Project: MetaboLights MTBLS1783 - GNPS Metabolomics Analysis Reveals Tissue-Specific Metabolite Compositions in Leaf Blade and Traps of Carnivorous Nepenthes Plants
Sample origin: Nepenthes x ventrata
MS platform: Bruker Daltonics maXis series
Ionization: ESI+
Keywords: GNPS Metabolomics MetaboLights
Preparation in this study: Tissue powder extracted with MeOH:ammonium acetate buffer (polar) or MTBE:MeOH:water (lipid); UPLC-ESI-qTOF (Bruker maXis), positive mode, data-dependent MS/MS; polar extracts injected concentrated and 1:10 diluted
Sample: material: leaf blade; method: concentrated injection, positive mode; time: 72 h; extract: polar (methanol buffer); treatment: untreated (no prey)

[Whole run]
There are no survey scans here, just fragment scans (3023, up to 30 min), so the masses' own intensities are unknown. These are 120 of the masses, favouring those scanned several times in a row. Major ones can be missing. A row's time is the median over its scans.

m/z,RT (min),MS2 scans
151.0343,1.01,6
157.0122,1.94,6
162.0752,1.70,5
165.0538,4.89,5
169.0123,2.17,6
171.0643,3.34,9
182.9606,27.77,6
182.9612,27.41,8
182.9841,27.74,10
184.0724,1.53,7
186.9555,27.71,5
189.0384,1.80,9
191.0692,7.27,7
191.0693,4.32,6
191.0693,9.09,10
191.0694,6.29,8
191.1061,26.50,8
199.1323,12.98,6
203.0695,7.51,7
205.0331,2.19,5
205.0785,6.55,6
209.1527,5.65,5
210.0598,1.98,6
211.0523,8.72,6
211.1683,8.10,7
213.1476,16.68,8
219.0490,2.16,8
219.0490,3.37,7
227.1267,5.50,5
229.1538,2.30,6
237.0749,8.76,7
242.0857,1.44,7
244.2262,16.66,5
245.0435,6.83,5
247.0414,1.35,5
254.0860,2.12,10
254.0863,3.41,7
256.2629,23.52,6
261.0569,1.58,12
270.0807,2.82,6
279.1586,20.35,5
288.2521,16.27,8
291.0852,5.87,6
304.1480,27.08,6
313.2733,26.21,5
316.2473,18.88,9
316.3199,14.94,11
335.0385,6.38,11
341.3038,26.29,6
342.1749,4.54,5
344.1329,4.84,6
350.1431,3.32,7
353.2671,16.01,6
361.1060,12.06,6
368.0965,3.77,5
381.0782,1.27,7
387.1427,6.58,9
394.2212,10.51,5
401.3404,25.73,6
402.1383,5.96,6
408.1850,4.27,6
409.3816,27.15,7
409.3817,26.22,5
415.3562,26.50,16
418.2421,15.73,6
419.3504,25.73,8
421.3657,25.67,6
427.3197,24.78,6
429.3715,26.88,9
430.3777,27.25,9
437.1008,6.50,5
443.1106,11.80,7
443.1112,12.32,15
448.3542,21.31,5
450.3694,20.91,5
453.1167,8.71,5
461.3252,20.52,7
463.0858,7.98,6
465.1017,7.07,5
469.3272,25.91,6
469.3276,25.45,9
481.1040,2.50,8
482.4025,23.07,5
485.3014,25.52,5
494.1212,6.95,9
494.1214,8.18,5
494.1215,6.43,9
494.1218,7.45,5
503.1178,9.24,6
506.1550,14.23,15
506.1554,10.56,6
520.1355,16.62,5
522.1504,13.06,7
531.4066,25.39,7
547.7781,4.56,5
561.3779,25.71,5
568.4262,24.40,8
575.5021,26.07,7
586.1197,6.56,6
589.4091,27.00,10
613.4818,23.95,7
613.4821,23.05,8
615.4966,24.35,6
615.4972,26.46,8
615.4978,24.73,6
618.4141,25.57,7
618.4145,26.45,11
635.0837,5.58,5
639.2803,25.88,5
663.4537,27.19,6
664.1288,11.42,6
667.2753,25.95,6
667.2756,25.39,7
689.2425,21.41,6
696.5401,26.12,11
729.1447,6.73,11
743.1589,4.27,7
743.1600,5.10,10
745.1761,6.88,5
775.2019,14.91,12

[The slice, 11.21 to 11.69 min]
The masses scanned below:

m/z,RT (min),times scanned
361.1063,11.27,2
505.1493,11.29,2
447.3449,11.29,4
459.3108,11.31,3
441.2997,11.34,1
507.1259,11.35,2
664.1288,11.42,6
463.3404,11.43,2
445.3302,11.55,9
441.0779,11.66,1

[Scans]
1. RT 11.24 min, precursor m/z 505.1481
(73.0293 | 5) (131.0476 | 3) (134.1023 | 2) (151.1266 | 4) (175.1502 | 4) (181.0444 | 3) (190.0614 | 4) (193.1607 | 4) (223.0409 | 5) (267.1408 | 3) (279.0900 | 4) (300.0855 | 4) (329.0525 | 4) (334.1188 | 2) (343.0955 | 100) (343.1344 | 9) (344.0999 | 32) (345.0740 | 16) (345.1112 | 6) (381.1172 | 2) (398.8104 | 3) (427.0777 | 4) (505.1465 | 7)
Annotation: Precursor loses C6H10O5 to 343.0955. Ranked ion formulas (unconfirmed): C20H29N2O11S+, score 0.11. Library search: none.

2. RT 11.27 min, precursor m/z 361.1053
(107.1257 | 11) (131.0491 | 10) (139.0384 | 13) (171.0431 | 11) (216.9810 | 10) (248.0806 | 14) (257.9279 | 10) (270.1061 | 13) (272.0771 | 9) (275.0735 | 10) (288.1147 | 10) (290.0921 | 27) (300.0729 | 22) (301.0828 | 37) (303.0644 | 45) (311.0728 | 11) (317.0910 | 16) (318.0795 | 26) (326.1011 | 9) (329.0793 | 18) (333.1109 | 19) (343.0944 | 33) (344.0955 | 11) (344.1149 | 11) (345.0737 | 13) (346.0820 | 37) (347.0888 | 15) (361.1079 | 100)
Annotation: Precursor loses H2O to 343.0944, CO to 333.1109, CH4O to 329.0793. The ion is C22H17O5+.

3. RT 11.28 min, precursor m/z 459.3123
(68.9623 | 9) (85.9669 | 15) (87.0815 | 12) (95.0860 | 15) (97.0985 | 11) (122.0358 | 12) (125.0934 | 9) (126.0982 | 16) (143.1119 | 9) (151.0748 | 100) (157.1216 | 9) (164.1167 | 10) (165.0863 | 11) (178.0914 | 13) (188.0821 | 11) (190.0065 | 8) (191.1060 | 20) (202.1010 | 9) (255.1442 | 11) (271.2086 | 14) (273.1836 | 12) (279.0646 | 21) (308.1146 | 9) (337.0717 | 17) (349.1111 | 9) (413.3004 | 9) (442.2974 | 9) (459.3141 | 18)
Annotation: Low-mass fragments fit 95.0860 C7H11+. Formula: undetermined. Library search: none.

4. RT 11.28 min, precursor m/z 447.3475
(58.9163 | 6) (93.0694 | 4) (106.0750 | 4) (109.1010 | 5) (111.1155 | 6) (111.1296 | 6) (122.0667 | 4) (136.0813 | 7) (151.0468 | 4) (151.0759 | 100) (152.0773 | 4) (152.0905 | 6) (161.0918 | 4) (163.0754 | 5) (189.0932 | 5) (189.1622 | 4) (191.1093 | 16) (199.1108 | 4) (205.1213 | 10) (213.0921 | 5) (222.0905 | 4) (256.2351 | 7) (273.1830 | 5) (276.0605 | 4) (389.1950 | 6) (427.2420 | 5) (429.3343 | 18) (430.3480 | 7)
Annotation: C28H47O4+; most likely C28H46O4 as [M+H]+. No structure assigned. A better scan would help confirm this.
Chance of each structure for C28H46O4 [M+H]+:
- 15% 13'-Carboxy-gamma-tocopherol, Cc1c(O)cc2c(c1C)OC(C)(CCCC(C)CCCC(C)CCCC(C)C(=O)O)CC2
- 5% COc1cc(C)c2c(c1)CCC(C)(CCCC(C)CCCC(C)CCCC(C)C(=O)O)O2
- 80% other

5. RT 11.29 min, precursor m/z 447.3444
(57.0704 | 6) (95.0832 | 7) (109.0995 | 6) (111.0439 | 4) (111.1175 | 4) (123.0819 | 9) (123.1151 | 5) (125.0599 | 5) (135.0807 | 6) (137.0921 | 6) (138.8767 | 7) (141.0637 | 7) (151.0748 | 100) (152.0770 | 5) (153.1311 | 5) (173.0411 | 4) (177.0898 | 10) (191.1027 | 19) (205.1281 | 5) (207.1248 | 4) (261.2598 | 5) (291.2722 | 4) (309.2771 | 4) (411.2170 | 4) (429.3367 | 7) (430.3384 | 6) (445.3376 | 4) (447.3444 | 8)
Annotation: Fragment formulas: 429.3367 C28H45O3+, 177.0898 C11H13O2+, 151.0748 C9H11O2+, 57.0704 C4H9+. C28H47O4+; most likely C28H46O4 as [M+H]+. No structure assigned. Class: Prenol lipids.
Chance of each structure for C28H46O4 [M+H]+:
- 17% 13'-Carboxy-gamma-tocopherol, Cc1c(O)cc2c(c1C)OC(C)(CCCC(C)CCCC(C)CCCC(C)C(=O)O)CC2
- 6% COc1cc(C)c2c(c1)CCC(C)(CCCC(C)CCCC(C)CCCC(C)C(=O)O)O2
- 77% other

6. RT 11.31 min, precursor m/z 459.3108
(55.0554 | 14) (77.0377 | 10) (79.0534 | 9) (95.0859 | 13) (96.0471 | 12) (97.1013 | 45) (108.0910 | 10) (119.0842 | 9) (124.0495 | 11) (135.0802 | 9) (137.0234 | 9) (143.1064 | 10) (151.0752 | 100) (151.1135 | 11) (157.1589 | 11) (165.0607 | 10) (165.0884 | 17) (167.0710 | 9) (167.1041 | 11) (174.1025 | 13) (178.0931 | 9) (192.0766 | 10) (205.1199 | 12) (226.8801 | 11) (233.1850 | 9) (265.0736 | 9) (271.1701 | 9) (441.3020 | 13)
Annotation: Precursor loses H2O to 441.3020. Best ion formula, uncertain: C28H43O5+. A better scan would help confirm this.

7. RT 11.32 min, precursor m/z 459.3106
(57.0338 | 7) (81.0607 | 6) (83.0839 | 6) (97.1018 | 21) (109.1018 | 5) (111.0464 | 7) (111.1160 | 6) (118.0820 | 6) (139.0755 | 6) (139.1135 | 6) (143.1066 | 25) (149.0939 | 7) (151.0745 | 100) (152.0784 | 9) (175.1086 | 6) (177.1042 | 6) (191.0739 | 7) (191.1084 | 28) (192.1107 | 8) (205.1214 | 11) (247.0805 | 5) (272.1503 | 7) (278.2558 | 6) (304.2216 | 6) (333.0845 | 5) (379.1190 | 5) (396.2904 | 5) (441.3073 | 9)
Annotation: Best ion formula, uncertain: C28H43O5+. A better scan would help confirm this.

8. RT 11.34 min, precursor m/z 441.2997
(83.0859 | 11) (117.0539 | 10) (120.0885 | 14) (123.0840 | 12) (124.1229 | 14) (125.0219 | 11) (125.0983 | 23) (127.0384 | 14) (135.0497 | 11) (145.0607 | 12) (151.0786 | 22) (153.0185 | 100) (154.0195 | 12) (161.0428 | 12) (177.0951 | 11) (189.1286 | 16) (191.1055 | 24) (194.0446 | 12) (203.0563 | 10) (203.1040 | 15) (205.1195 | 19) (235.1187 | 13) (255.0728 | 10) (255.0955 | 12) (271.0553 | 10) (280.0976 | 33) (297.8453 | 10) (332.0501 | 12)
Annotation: Low-mass fragments fit 145.0607 C5H9N2O3+, 117.0539 C5H9O3+, 83.0859 C6H11+. Formula: undetermined. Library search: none.

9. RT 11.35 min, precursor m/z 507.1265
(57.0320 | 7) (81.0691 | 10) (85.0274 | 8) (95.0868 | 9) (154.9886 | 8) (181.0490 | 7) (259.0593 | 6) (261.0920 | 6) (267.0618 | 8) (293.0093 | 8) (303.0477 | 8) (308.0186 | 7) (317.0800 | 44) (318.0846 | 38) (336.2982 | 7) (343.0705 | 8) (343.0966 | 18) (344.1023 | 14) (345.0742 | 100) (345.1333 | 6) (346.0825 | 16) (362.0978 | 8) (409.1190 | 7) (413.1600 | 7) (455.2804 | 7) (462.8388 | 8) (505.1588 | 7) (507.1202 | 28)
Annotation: Precursor loses C6H10O5 to 345.0742. Low-mass fragments fit 85.0274 C4H5O2+, 81.0691 C6H9+. Formula: undetermined. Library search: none.

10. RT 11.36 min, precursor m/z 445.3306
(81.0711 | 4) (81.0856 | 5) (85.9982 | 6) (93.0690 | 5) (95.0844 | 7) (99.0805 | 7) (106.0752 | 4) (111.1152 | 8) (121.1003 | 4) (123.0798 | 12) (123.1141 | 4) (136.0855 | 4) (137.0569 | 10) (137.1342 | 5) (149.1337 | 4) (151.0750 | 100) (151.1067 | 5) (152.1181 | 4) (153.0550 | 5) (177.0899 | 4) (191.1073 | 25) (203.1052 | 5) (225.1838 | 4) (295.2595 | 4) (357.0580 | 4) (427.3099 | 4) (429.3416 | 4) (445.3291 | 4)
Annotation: Best ion formula, uncertain: C28H45O4+.

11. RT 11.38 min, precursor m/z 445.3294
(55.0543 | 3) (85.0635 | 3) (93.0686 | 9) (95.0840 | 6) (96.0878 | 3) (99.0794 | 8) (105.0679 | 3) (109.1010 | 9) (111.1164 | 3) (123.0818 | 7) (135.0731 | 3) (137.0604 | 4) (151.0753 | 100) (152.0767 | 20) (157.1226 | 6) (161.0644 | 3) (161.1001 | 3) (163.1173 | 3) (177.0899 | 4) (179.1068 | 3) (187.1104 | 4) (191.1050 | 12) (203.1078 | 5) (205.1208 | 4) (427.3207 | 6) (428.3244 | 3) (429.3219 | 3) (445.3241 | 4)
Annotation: The ion is C28H45O4+.

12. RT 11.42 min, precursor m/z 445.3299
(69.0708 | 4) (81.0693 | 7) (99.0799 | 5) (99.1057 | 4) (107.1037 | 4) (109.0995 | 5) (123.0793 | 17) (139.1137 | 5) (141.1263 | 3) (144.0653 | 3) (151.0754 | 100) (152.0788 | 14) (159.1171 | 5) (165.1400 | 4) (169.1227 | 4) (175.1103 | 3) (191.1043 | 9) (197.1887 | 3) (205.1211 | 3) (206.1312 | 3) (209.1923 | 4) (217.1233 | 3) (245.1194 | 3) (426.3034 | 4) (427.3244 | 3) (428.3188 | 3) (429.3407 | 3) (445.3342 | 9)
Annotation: Assigned ions: 151.0754 C9H11O2+, 123.0793 C8H11O+. The ion is C28H45O4+.

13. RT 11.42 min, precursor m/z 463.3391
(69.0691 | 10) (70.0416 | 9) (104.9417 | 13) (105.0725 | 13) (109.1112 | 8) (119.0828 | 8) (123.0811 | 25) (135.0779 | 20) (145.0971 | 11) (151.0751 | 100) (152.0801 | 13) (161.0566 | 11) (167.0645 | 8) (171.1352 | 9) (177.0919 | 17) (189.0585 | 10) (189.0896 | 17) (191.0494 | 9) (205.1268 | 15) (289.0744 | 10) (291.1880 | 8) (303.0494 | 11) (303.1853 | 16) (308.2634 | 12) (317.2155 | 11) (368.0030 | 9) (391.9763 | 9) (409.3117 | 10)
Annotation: Best ion formula, uncertain: C28H47O5+.

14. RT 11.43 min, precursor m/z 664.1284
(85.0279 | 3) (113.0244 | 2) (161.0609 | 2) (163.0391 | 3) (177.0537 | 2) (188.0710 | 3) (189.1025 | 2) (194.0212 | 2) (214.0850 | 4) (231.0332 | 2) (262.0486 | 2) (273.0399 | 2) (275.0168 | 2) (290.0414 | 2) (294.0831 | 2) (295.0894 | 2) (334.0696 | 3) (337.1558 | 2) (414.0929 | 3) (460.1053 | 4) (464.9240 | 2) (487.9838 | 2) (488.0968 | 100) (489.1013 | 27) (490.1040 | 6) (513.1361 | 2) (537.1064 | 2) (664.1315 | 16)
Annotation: Precursor loses C6H8O6 to 488.0968. Best ion formula, uncertain: C32H26NO15+.

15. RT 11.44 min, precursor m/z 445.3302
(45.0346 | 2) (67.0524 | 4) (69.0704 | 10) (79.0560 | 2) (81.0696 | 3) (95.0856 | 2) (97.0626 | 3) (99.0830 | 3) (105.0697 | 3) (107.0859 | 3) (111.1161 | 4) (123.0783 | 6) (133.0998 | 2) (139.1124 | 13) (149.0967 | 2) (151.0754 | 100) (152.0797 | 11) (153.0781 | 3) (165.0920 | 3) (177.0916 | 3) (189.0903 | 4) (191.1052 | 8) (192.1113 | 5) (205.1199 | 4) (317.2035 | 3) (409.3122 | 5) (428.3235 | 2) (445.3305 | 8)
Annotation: The ion is C28H45O4+. A better scan would help confirm this.

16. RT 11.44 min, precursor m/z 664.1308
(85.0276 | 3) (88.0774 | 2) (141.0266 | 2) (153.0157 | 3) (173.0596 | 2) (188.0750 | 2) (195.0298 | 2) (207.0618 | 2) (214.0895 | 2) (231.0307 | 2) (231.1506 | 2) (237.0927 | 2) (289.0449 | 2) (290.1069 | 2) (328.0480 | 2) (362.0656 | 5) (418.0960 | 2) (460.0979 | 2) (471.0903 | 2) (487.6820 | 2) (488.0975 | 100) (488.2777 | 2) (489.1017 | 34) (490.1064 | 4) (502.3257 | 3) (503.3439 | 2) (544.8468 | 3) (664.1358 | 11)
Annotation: Assigned ions: 488.0975 C26H18NO9+, 362.0656 C20H12NO6+. Best ion formula, uncertain: C32H26NO15+.

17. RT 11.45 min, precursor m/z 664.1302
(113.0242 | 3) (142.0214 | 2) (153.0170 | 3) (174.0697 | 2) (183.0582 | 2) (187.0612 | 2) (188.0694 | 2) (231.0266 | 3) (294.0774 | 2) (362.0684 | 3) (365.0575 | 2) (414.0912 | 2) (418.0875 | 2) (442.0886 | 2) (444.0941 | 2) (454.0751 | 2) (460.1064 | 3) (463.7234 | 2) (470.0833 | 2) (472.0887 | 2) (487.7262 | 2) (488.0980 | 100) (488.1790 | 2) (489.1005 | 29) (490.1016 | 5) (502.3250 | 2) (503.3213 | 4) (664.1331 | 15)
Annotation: Precursor loses C6H8O6 to 488.0980. Best ion formula, uncertain: C32H26NO15+.

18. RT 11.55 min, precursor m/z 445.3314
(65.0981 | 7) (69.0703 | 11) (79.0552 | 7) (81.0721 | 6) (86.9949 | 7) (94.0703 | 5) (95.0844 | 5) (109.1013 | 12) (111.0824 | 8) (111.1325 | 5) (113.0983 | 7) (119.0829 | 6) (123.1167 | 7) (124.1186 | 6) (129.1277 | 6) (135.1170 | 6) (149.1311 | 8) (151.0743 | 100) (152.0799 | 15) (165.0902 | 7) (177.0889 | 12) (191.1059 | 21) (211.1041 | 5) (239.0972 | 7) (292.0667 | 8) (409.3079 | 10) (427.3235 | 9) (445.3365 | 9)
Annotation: The ion is C28H45O4+. A better scan would help confirm this.

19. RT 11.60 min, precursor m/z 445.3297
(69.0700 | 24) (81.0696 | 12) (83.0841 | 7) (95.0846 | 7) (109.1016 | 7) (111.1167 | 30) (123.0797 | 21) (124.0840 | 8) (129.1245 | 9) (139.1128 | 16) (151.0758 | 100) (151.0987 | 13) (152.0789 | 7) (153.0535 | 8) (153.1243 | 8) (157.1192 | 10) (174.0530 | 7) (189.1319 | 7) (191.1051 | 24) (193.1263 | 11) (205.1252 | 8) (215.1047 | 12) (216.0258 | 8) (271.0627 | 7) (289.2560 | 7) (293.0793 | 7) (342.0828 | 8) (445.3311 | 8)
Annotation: Peaks explained: 151.0758 C9H11O2+, 111.1167 C8H15+, 69.0700 C5H9+. The ion is C28H45O4+.

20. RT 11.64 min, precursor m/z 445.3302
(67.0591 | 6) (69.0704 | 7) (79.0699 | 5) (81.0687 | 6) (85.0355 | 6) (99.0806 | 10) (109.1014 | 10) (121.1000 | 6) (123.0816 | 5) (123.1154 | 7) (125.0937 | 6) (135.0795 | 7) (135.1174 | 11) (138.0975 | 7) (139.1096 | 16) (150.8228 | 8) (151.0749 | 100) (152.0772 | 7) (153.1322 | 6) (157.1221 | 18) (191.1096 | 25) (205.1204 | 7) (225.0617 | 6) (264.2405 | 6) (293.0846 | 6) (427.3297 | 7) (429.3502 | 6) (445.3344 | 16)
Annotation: Best ion formula, uncertain: C28H45O4+. Class: Prenol lipids.

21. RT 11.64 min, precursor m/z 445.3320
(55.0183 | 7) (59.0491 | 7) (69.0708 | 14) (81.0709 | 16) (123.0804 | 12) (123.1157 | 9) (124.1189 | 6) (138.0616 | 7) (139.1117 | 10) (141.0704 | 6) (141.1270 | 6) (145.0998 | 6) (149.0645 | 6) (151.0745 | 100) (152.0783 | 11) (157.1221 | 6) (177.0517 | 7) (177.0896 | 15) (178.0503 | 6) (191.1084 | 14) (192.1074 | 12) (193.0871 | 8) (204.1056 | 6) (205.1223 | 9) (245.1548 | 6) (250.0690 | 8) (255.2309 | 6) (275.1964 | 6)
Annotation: The ion is C28H45O4+. A better scan would help confirm this.

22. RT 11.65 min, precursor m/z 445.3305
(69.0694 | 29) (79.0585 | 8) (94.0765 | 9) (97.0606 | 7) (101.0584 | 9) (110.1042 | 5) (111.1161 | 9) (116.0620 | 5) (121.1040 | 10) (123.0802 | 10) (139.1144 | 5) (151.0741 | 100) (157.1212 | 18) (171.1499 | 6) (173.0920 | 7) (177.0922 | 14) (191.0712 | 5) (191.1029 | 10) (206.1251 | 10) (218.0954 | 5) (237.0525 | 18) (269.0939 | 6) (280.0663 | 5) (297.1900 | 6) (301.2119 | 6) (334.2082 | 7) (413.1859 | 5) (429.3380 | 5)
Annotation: Assigned product ions: 157.1212 C9H17O2+, 151.0741 C9H11O2+, 123.0802 C8H11O+, 69.0694 C5H9+. Best ion formula, uncertain: C28H45O4+.

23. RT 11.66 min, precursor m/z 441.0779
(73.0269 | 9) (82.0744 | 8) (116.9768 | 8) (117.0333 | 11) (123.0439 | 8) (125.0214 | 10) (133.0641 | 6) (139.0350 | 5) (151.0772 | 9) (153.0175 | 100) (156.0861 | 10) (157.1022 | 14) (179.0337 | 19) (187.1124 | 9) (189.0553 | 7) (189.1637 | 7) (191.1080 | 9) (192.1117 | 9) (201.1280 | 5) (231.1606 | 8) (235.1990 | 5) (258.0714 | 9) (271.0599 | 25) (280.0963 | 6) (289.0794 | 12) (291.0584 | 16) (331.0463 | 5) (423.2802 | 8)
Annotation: Best ion formula, uncertain: C20H18NaO10+.

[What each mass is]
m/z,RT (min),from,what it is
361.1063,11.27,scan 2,probably C22H17O5+
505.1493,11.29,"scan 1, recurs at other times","unknown (perhaps background, or a peak's tail)"
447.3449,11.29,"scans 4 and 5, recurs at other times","probably C28H46O4 [M+H]+ (perhaps background, or a peak's tail)"
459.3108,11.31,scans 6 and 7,tentatively C28H43O5+
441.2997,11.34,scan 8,unknown
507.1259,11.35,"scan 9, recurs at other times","unknown (perhaps background, or a peak's tail)"
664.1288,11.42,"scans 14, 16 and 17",tentatively C32H26NO15+
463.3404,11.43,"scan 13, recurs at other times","tentatively C28H47O5+ (perhaps background, or a peak's tail)"
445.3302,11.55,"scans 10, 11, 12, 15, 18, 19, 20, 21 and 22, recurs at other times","tentatively C28H45O4+ (perhaps background, or a peak's tail)"
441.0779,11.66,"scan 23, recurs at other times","tentatively C20H18NaO10+ (perhaps background, or a peak's tail)"